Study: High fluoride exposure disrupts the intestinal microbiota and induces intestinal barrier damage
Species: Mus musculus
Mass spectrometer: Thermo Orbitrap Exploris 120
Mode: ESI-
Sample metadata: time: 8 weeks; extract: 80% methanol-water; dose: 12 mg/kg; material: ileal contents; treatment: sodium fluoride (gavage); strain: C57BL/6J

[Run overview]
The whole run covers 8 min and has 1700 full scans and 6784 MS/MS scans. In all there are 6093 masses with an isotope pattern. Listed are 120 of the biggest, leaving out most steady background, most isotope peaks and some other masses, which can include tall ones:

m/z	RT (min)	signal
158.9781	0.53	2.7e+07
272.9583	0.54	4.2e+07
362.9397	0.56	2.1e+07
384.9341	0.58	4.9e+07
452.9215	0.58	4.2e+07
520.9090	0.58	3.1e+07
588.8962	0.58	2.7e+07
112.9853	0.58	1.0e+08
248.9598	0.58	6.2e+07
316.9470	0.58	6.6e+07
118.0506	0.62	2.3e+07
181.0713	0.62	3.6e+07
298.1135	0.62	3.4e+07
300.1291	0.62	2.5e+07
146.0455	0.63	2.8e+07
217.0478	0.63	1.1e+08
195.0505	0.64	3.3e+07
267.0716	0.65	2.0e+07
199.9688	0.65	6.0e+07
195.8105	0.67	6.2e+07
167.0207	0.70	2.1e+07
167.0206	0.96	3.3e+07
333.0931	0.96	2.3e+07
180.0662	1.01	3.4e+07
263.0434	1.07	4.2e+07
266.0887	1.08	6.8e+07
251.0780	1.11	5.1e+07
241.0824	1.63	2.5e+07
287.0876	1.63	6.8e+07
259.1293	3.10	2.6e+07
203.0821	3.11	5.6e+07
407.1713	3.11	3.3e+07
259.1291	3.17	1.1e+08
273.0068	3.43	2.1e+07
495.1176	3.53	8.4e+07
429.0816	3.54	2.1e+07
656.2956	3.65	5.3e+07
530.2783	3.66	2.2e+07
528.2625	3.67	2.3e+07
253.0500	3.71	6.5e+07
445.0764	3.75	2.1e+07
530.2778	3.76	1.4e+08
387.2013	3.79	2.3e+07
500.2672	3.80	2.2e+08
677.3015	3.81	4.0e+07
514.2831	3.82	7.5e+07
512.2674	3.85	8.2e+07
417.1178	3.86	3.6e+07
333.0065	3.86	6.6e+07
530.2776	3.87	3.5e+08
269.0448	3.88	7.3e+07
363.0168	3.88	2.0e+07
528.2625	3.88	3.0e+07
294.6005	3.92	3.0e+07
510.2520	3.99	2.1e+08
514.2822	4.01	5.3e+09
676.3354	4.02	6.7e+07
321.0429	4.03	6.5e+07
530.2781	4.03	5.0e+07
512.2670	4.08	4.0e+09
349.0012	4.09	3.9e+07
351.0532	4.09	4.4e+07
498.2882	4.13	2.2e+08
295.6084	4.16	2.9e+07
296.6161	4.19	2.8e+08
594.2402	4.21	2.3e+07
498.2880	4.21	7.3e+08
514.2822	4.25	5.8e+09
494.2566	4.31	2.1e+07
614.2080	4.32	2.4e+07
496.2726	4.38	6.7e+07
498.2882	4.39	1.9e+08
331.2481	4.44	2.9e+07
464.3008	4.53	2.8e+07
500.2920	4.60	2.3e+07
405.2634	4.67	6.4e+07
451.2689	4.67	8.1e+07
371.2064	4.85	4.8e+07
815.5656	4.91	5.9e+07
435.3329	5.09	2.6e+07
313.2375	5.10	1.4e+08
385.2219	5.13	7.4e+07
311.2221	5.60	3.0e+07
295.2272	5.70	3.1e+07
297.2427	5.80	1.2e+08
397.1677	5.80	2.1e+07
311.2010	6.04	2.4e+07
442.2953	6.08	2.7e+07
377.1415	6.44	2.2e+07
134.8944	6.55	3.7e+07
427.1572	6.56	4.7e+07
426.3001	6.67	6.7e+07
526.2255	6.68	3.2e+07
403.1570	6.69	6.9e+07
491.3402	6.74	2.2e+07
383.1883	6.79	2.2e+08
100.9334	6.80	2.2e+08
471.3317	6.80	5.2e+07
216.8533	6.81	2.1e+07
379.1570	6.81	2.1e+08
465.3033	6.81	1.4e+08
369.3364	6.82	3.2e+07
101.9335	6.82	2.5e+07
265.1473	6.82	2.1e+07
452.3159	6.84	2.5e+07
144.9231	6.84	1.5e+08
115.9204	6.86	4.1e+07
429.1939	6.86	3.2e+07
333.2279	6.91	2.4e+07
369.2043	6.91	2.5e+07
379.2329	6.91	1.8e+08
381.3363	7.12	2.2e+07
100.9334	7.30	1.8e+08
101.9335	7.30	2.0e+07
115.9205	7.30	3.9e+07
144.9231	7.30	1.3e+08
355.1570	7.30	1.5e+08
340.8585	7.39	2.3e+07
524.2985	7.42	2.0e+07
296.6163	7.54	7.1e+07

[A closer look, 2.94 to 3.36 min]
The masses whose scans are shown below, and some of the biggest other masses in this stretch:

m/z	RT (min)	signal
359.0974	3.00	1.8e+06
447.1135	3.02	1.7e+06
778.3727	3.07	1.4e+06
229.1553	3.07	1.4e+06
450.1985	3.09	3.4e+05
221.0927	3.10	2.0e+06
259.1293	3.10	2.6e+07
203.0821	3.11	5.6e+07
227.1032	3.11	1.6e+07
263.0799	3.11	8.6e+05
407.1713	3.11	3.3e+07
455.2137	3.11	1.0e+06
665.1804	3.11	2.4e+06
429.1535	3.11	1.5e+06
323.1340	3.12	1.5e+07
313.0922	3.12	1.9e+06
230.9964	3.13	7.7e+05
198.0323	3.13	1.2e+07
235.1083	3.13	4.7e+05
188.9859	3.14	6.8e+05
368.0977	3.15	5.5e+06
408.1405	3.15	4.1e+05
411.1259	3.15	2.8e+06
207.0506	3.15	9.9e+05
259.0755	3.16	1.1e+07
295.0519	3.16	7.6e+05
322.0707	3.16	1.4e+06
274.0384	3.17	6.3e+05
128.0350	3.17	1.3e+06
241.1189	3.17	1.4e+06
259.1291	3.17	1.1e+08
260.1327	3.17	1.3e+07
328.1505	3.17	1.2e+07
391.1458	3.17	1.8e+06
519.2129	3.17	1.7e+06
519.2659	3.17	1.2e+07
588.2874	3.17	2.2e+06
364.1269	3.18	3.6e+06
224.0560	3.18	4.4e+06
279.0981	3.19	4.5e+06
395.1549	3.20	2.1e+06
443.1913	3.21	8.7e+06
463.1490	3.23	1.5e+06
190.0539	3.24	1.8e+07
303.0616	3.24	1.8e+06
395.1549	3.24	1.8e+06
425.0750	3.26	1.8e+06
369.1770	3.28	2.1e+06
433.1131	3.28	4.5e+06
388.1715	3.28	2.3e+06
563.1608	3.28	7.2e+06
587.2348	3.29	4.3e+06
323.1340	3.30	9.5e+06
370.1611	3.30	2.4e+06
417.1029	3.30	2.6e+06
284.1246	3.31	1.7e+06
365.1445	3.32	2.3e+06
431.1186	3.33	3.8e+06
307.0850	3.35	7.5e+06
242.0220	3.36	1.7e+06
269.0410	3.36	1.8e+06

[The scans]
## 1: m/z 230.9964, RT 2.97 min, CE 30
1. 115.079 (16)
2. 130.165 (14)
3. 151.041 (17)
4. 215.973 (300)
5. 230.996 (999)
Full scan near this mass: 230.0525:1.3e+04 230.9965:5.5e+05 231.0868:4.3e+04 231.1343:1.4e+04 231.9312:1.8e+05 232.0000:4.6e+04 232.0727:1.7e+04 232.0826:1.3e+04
Likely formula C8H8O6S ([M-H]-, ion C8H7O6S-).
Peak formulas, by exact mass:
  m/z 230.996 precursor
  m/z 215.973 C7H4O6S-•
  m/z 151.041 C8H7O3- (loss of SO3)
Possible structures for C8H8O6S [M-H]- (probability):
  dimethyl 3,4-dihydroxythiophene-2,5-dicarboxylate, COC(=O)c1sc(C(=O)OC)c(O)c1O, p=0.26
  not listed, p=0.74

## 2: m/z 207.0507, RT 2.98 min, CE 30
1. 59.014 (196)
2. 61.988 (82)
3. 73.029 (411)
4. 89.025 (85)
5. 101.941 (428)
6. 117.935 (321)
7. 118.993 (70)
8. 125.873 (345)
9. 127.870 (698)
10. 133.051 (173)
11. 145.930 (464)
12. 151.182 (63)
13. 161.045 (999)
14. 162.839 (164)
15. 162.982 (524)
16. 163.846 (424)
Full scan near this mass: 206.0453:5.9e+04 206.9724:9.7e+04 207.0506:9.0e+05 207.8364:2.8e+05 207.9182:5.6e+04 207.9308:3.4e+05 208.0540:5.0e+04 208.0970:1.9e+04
The ion is C7H11O7-. Some main peaks are unassigned, so the spectrum may be mixed.

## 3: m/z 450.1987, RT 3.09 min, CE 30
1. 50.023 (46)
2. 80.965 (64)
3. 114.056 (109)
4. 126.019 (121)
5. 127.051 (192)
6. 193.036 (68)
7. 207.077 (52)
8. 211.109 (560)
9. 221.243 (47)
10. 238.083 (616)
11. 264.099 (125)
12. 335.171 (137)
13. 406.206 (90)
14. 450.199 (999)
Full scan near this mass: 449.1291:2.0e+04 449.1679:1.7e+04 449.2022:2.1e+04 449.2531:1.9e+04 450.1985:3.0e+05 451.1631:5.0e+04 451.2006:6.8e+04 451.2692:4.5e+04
Ion formula probably C20H28N5O7-.
Peak formulas, by exact mass:
  m/z 450.199 precursor
  m/z 335.171 C16H23N4O4- (loss of C4H5NO3)
  m/z 264.099 C12H14N3O4- (loss of C8H14N2O3)
  m/z 238.083 C10H12N3O4-
  m/z 211.109 C10H15N2O3-
  m/z 207.077 C10H11N2O3-
  m/z 193.036 C7H5N4O3-
  m/z 127.051 C5H7N2O2-
  m/z 126.019 C5H4NO3-
  m/z 114.056 C5H8NO2-

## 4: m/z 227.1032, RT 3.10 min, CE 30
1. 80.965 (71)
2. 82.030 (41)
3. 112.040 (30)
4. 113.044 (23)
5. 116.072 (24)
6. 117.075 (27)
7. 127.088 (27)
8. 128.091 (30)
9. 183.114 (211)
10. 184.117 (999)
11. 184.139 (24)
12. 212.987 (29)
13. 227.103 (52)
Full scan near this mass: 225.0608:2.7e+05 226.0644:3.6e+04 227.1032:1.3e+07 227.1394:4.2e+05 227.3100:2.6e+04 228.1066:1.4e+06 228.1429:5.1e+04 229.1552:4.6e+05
The ion is C10H15N2O4-. May be an in-source fragment. Some main peaks are unassigned, so the spectrum may be mixed.

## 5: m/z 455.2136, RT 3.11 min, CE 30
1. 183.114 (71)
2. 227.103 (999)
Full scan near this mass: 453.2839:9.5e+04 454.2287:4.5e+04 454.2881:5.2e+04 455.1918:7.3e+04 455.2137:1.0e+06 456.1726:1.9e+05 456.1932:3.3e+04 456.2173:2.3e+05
Appears at about the same time as scan 4, and together they fit one molecule, C10H16N2O4, as [M-H]- there and [2M-H]- here. That would make the ion C20H31N4O8-.
Peak formulas, by exact mass:
  m/z 227.103 C10H15N2O4-
  m/z 183.114 C9H15N2O2-

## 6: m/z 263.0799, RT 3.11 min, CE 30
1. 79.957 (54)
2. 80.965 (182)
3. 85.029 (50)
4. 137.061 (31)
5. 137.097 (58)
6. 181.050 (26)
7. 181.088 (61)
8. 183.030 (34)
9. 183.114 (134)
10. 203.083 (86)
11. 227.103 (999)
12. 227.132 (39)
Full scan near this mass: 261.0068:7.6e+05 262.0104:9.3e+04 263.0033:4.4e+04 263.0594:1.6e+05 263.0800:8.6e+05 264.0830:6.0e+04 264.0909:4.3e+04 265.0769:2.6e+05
Appears at about the same time as scan 4, and together they fit one molecule, C10H16N2O4, as [M-H]- there and [M+Cl]- here. That would make the ion C10H16ClN2O4-.
Peak formulas, by exact mass:
  m/z 227.103 C10H15N2O4- (loss of HCl)
  m/z 183.114 C9H15N2O2- (loss of CHClO2)
  m/z 137.097 C9H13O- (loss of CH3ClN2O3)
  m/z 85.029 C4H5O2- (loss of C6H11ClN2O2)

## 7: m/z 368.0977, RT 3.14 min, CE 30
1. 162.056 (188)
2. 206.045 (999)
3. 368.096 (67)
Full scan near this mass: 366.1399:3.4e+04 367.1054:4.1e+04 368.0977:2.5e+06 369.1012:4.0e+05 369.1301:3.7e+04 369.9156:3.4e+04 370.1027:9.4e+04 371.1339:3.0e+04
Likely formula C16H19NO9 ([M-H]-, ion C16H18NO9-).
Peak formulas, by exact mass:
  m/z 368.096 precursor
  m/z 206.045 C10H8NO4- (loss of C6H10O5)
  m/z 162.056 C9H8NO2-

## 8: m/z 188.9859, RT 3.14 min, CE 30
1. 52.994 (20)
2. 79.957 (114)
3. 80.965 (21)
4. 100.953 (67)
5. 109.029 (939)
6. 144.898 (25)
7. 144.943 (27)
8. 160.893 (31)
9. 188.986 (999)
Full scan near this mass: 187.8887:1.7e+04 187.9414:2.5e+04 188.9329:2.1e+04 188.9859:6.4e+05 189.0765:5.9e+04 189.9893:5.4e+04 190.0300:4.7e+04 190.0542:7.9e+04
Likely formula C6H6O5S ([M-H]-, ion C6H5O5S-).
Peak formulas, by exact mass:
  m/z 188.986 precursor
  m/z 109.029 C6H5O2- (loss of SO3)
Possible structures for C6H6O5S [M-H]- (probability):
  Pyrocatechol sulfate, O=S(=O)(O)Oc1ccccc1O, p=0.33
  Quinol sulfate, O=S(=O)(O)Oc1ccc(O)cc1, p=0.05
  not listed, p=0.62

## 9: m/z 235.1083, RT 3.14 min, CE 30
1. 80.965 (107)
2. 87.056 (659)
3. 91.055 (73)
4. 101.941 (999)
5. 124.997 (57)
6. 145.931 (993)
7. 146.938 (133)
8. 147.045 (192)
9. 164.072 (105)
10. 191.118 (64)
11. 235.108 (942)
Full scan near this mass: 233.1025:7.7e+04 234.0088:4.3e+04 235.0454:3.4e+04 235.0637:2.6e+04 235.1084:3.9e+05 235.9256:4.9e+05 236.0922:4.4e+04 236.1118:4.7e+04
Likely Ala-phe, CC(N)C(=O)NC(Cc1ccccc1)C(=O)O or a close isomer (C12H16N2O3, [M-H]-). Some main peaks are unassigned, so the spectrum may be mixed.

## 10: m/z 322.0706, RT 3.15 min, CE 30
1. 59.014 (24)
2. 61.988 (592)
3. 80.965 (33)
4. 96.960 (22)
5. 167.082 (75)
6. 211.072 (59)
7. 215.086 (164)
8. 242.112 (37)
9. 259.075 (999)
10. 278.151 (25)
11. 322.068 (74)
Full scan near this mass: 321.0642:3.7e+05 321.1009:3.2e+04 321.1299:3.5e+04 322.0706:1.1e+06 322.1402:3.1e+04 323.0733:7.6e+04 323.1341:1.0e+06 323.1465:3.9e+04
The ion is best explained as C10H16N3O7S-.
Peak formulas, by exact mass:
  m/z 322.068 precursor
  m/z 215.086 C9H15N2O2S- (loss of CHNO5)
  m/z 211.072 C9H11N2O4- (loss of CH5NO3S)
  m/z 167.082 C8H11N2O2- (loss of C2H5NO5S)

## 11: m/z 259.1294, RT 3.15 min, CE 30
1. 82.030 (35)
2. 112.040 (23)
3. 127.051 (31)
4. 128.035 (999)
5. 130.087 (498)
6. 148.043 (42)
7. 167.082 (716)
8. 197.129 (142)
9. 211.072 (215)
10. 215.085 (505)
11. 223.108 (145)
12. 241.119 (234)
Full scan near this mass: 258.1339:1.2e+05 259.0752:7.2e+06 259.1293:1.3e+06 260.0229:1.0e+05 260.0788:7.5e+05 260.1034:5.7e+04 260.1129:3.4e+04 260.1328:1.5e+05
Likely formula C11H20N2O5 ([M-H]-, ion C11H19N2O5-). Class: Carboxylic acids and derivatives.
Peak formulas, by exact mass:
  m/z 241.119 C11H17N2O4- (loss of H2O)
  m/z 223.108 C11H15N2O3- (loss of 2 H2O)
  m/z 211.072 C9H11N2O4-
  m/z 197.129 C10H17N2O2- (loss of CH2O3)
  m/z 167.082 C8H11N2O2- (loss of C3H8O3)
  m/z 130.087 C6H12NO2- (loss of C5H7NO3)
  m/z 128.035 C5H6NO3- (loss of C6H13NO2)

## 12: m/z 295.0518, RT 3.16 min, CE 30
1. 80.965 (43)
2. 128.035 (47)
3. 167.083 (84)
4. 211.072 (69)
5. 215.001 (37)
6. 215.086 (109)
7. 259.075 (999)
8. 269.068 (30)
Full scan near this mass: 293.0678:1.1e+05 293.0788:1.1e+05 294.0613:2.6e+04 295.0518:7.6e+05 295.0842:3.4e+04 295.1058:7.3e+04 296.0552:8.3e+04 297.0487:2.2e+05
Likely PyroGlu-Met, CSCCC(NC(=O)C1CCC(=O)N1)C(=O)O or a close isomer (C10H16N2O4S, [M+Cl]-).
Peak formulas, by exact mass:
  m/z 259.075 C10H15N2O4S- (loss of HCl)
  m/z 215.086 C9H15N2O2S- (loss of CHClO2)
  m/z 211.072 C9H11N2O4-
  m/z 167.083 C8H11N2O2- (loss of C2H5ClO2S)
  m/z 128.035 C5H6NO3- (loss of C5H10ClNOS)
  m/z 80.965 HO3S-
Possible structures for C10H16N2O4S [M+Cl]- (probability):
  PyroGlu-Met, CSCCC(NC(=O)C1CCC(=O)N1)C(=O)O, p=0.21
  not listed, p=0.79

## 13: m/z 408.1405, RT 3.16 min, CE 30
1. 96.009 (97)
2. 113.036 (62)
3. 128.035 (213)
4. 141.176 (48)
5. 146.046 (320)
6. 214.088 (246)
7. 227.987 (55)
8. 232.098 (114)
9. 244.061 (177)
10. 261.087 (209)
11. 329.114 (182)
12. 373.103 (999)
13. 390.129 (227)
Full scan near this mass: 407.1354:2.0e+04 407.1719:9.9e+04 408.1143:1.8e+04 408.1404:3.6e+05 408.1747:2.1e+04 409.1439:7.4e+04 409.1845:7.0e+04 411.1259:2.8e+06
[M-H]- of C18H23N3O8; a weak lead is Asp-Phe-Glu, NC(CC(=O)O)C(=O)NC(Cc1ccccc1)C(=O)NC(CCC(=O)O)C(=O)O or something close to it. Class: Polypeptides.
Peak formulas, by exact mass:
  m/z 390.129 C18H20N3O7- (loss of H2O)
  m/z 373.103 C18H17N2O7- (loss of H2O + NH3)
  m/z 329.114 C17H17N2O5- (loss of CH5NO3)
  m/z 261.087 C13H13N2O4- (loss of C5H9NO4)
  m/z 244.061 C13H10NO4- (loss of C5H12N2O4)
  m/z 232.098 C13H14NO3- (loss of C5H8N2O5)
  m/z 146.046 C5H8NO4-
  m/z 128.035 C5H6NO3-
  m/z 113.036 C4H5N2O2-
  m/z 96.009 C4H2NO2-

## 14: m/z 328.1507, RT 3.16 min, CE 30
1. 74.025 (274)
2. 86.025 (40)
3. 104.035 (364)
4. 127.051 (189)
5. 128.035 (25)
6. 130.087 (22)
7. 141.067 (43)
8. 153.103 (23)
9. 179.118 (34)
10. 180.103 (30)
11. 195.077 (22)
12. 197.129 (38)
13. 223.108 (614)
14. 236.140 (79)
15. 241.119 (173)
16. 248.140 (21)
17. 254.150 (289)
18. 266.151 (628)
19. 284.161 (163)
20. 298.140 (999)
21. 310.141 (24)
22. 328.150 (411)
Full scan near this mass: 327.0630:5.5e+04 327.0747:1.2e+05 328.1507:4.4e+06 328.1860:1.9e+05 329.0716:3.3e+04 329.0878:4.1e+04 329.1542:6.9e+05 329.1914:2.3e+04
The ion is C14H22N3O6-.
Peak formulas, by exact mass:
  m/z 328.150 precursor
  m/z 298.140 C13H20N3O5- (loss of CH2O)
  m/z 284.161 C13H22N3O4- (loss of CO2)
  m/z 266.151 C13H20N3O3- (loss of CH2O3)
  m/z 254.150 C12H20N3O3- (loss of C2H2O3)
  m/z 241.119 C11H17N2O4- (loss of C3H5NO2)
  m/z 236.140 C12H18N3O2- (loss of C2H4O4)
  m/z 223.108 C11H15N2O3- (loss of C3H7NO3)
  m/z 141.067 C6H9N2O2- (loss of C8H13NO4)
  m/z 127.051 C5H7N2O2-
  m/z 104.035 C3H6NO3-
  m/z 86.025 C3H4NO2-
  m/z 74.025 C2H4NO2-

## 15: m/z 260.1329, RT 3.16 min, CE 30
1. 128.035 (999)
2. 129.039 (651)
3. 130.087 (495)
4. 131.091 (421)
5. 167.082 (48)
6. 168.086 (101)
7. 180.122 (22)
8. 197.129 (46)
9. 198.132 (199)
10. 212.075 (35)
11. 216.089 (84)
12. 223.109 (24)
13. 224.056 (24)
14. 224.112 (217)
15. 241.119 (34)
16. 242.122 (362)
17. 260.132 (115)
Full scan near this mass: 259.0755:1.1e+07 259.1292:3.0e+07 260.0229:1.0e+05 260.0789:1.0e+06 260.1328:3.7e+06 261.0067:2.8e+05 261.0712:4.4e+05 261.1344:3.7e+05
The ion is C11H19N2O5-. The selected precursor is its M+1 isotope peak.

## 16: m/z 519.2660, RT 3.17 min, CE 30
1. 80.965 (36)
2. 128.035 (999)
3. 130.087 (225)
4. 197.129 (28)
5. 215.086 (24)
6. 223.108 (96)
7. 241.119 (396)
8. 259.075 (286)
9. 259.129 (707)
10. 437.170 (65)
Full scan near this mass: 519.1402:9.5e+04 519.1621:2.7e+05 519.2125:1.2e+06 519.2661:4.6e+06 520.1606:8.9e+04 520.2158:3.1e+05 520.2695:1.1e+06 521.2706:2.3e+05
Comes out with scan 11, and the two masses fit one molecule, C11H20N2O5, as [M-H]- there and [2M-H]- here. The ion is then C22H39N4O10-.
Peak formulas, by exact mass:
  m/z 259.129 C11H19N2O5-
  m/z 259.075 C18H11O2-
  m/z 241.119 C11H17N2O4-
  m/z 223.108 C11H15N2O3-
  m/z 130.087 C6H12NO2-
  m/z 128.035 C5H6NO3-

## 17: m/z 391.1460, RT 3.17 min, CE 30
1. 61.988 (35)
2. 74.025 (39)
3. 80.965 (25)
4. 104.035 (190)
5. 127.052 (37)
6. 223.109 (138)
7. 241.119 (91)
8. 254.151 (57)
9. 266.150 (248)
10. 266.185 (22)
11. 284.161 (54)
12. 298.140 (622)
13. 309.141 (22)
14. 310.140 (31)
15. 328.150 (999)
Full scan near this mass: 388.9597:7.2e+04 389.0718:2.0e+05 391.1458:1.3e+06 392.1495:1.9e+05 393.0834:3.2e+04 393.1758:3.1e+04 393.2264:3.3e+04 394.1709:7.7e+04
Comes out with scan 14, and together they fit one molecule, C14H23N3O6, as [M-H]- there and [M+NO3]- here. So this ion is probably C14H23N4O9-.
Peak formulas, by exact mass:
  m/z 298.140 C13H20N3O5- (loss of CH3NO4)
  m/z 284.161 C13H22N3O4- (loss of CHNO5)
  m/z 266.150 C13H20N3O3- (loss of CH3NO6)
  m/z 254.151 C12H20N3O3- (loss of C2H3NO6)
  m/z 241.119 C11H17N2O4- (loss of C3H6N2O5)
  m/z 223.109 C11H15N2O3- (loss of C3H8N2O6)
  m/z 104.035 C3H6NO3-

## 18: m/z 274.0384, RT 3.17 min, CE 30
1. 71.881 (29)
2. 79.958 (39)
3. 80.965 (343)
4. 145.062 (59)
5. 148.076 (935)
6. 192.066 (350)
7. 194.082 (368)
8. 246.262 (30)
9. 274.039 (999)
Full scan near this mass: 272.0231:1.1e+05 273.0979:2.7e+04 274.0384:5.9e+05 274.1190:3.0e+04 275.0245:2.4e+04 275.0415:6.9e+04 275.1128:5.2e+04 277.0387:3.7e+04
The ion is C10H12NO6S-. Class: Carboxylic acids and derivatives.
Peak formulas, by exact mass:
  m/z 274.039 precursor
  m/z 194.082 C10H12NO3- (loss of SO3)
  m/z 192.066 C10H10NO3- (loss of H2O3S)
  m/z 148.076 C9H10NO- (loss of CH2O5S)
  m/z 80.965 HO3S- (loss of C10H11NO3)

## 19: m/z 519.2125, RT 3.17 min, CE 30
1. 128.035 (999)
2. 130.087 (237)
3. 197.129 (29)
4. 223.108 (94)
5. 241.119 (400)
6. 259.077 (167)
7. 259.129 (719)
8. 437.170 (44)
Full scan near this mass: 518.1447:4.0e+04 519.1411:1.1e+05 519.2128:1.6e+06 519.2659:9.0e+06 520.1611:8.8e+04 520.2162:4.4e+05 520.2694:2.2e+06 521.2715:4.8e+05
Unassigned. The spectrum may be mixed.

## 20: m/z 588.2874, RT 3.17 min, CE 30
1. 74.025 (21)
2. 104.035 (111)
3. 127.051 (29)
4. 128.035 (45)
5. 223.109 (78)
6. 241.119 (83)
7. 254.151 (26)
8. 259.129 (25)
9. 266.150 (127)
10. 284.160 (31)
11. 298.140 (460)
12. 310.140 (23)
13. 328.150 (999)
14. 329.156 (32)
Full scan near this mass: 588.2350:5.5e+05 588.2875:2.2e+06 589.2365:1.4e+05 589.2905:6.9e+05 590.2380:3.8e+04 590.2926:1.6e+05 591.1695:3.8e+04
Unknown.

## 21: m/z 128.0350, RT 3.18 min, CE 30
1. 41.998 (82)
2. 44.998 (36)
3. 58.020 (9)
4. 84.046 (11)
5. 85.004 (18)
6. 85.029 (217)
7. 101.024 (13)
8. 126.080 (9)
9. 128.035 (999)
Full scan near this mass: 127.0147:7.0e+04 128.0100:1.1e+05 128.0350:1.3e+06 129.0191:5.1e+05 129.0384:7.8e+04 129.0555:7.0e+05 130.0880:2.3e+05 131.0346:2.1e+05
The ion is C5H6NO3-. May be an in-source fragment.
Peak formulas, by exact mass:
  m/z 128.035 precursor
  m/z 101.024 C4H5O3- (loss of HCN)
  m/z 85.029 C4H5O2- (loss of HNCO)
  m/z 84.046 C4H6NO- (loss of CO2)
  m/z 44.998 CHO2- (loss of C4H5NO)
  m/z 41.998 CNO- (loss of C4H6O2)

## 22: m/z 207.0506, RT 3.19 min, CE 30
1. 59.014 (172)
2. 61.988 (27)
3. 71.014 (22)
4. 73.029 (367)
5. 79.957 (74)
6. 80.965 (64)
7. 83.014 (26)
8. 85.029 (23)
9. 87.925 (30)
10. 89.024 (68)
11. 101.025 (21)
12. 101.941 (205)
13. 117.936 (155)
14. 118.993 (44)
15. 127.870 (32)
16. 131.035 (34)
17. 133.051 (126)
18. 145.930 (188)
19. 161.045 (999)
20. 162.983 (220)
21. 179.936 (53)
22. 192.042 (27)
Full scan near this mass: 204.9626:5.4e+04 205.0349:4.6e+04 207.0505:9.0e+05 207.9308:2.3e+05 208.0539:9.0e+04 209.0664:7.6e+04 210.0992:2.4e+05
The ion is C7H11O7-.
Peak formulas, by exact mass:
  m/z 161.045 C6H9O5- (loss of CH2O2)
  m/z 133.051 C5H9O4- (loss of C2H2O3)
  m/z 89.024 C3H5O3- (loss of C4H6O4)
  m/z 73.029 C3H5O2- (loss of C4H6O5)
  m/z 59.014 C2H3O2- (loss of C5H8O5)

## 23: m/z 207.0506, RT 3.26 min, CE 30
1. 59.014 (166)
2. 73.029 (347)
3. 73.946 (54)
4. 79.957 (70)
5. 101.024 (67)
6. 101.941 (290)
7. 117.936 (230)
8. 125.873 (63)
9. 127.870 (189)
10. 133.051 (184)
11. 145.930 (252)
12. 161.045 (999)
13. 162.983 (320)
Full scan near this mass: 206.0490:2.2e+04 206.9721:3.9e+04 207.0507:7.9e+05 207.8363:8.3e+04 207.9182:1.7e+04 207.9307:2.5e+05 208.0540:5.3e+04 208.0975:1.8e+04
The ion is C7H11O7-.
Peak formulas, by exact mass:
  m/z 161.045 C6H9O5- (loss of CH2O2)
  m/z 133.051 C5H9O4- (loss of C2H2O3)
  m/z 101.024 C4H5O3- (loss of C3H6O4)
  m/z 73.029 C3H5O2- (loss of C4H6O5)
  m/z 59.014 C2H3O2- (loss of C5H8O5)

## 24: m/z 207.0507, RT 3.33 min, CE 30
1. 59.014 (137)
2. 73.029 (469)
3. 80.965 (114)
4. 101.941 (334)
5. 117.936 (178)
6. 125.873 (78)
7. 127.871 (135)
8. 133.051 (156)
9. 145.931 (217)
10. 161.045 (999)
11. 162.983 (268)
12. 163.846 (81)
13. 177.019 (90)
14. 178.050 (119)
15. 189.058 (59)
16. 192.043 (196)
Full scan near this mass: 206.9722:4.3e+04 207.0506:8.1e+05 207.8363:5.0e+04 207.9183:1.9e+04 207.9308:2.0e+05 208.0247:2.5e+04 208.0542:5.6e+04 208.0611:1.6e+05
The ion is C7H11O7-.
Peak formulas, by exact mass:
  m/z 161.045 C6H9O5- (loss of CH2O2)
  m/z 133.051 C5H9O4- (loss of C2H2O3)
  m/z 73.029 C3H5O2- (loss of C4H6O5)
  m/z 59.014 C2H3O2- (loss of C5H8O5)

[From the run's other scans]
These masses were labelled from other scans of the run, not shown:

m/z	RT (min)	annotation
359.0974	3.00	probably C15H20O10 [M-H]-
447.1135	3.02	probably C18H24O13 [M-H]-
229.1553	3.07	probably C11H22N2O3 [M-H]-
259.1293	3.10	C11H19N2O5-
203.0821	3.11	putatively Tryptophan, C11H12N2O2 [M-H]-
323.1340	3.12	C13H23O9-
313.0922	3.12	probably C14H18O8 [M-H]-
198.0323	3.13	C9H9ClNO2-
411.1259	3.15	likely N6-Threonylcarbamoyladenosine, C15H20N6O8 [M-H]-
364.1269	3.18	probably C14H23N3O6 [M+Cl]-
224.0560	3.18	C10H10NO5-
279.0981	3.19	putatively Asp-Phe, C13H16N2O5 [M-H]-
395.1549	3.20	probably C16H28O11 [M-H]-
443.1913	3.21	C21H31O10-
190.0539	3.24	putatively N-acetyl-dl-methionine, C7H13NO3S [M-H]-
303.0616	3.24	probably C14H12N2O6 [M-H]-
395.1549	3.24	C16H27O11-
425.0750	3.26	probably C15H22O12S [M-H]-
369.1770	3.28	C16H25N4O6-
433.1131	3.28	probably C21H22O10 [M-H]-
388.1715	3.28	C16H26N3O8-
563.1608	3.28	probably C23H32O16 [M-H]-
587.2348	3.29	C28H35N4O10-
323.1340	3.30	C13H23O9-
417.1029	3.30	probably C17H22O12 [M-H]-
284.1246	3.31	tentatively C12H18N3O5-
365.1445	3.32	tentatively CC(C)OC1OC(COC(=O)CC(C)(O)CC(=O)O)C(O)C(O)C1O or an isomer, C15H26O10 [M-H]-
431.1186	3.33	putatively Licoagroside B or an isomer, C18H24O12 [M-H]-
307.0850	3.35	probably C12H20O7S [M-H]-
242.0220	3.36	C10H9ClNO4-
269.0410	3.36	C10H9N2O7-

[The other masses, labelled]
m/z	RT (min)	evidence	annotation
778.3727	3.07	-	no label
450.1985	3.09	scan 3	tentatively C20H28N5O7-
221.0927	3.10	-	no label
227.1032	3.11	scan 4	probably C10H15N2O4- (the spectrum may be mixed), which with 263.0799 and 455.2137 fits [M-H]- of C10H16N2O4
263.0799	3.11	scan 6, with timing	probably [M+Cl]- of the molecule that gives 227.1032 (C10H16N2O4)
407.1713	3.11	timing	probably [2M-H]- of the molecule that gives 203.0821 (putatively Tryptophan)
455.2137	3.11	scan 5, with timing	probably [2M-H]- of the molecule that gives 227.1032 (C10H16N2O4)
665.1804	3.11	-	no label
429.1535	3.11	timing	probably [2M+Na-2H]- of the molecule that gives 203.0821 (putatively Tryptophan)
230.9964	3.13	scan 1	probably C8H8O6S [M-H]-
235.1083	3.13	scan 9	likely Ala-phe or an isomer, C12H16N2O3 [M-H]- (the spectrum may be mixed)
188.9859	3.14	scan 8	probably C6H6O5S [M-H]-
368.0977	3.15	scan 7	probably C16H19NO9 [M-H]-
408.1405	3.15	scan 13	tentatively Asp-Phe-Glu or an isomer, C18H23N3O8 [M-H]-
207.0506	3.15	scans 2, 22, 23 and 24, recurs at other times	probably C7H11O7- (the spectrum may be mixed) (perhaps background, or a peak's tail)
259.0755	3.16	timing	probably [M-H]- of the molecule that gives 295.0519 (likely PyroGlu-Met or an isomer)
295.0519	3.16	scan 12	likely PyroGlu-Met or an isomer, C10H16N2O4S [M+Cl]-
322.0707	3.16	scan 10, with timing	probably [M+NO3]- of the molecule that gives 295.0519 (likely PyroGlu-Met or an isomer)
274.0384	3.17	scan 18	C10H12NO6S-
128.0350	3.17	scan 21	C5H6NO3-
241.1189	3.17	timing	probably [M-H-H2O]- of the molecule that gives 259.1291 (C11H20N2O5)
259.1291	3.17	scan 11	probably C11H20N2O5 [M-H]-
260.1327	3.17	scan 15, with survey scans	probably an isotope peak of 259.1291
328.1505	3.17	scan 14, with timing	probably [M-H]- of the molecule that gives 364.1269 (C14H23N3O6)
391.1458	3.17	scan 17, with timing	probably [M+NO3]- of the molecule that gives 364.1269 (C14H23N3O6)
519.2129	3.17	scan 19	no label
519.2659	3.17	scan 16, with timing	probably [2M-H]- of the molecule that gives 259.1291 (C11H20N2O5)
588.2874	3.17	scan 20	no label
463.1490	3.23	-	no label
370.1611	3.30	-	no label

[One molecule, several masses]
- At 3.11 min, 3 masses probably come from one molecule, putatively Tryptophan (C11H12N2O2): 203.0821 [M-H]-, 407.1713 [2M-H]- and 429.1535 [2M+Na-2H]-.
- At 3.11 min, 3 masses probably come from one molecule, C10H16N2O4: 227.1032 [M-H]-, 263.0799 [M+Cl]- and 455.2137 [2M-H]-.
- At 3.16 min, 3 masses probably come from one molecule, likely PyroGlu-Met or an isomer (C10H16N2O4S): 295.0519 [M+Cl]-, 259.0755 [M-H]- and 322.0707 [M+NO3]-.
- At 3.17 min, 3 masses probably come from one molecule, C11H20N2O5: 259.1291 [M-H]-, 241.1189 [M-H-H2O]- and 519.2659 [2M-H]-.
- At 3.18 min, 3 masses probably come from one molecule, C14H23N3O6: 364.1269 [M+Cl]-, 328.1505 [M-H]- and 391.1458 [M+NO3]-.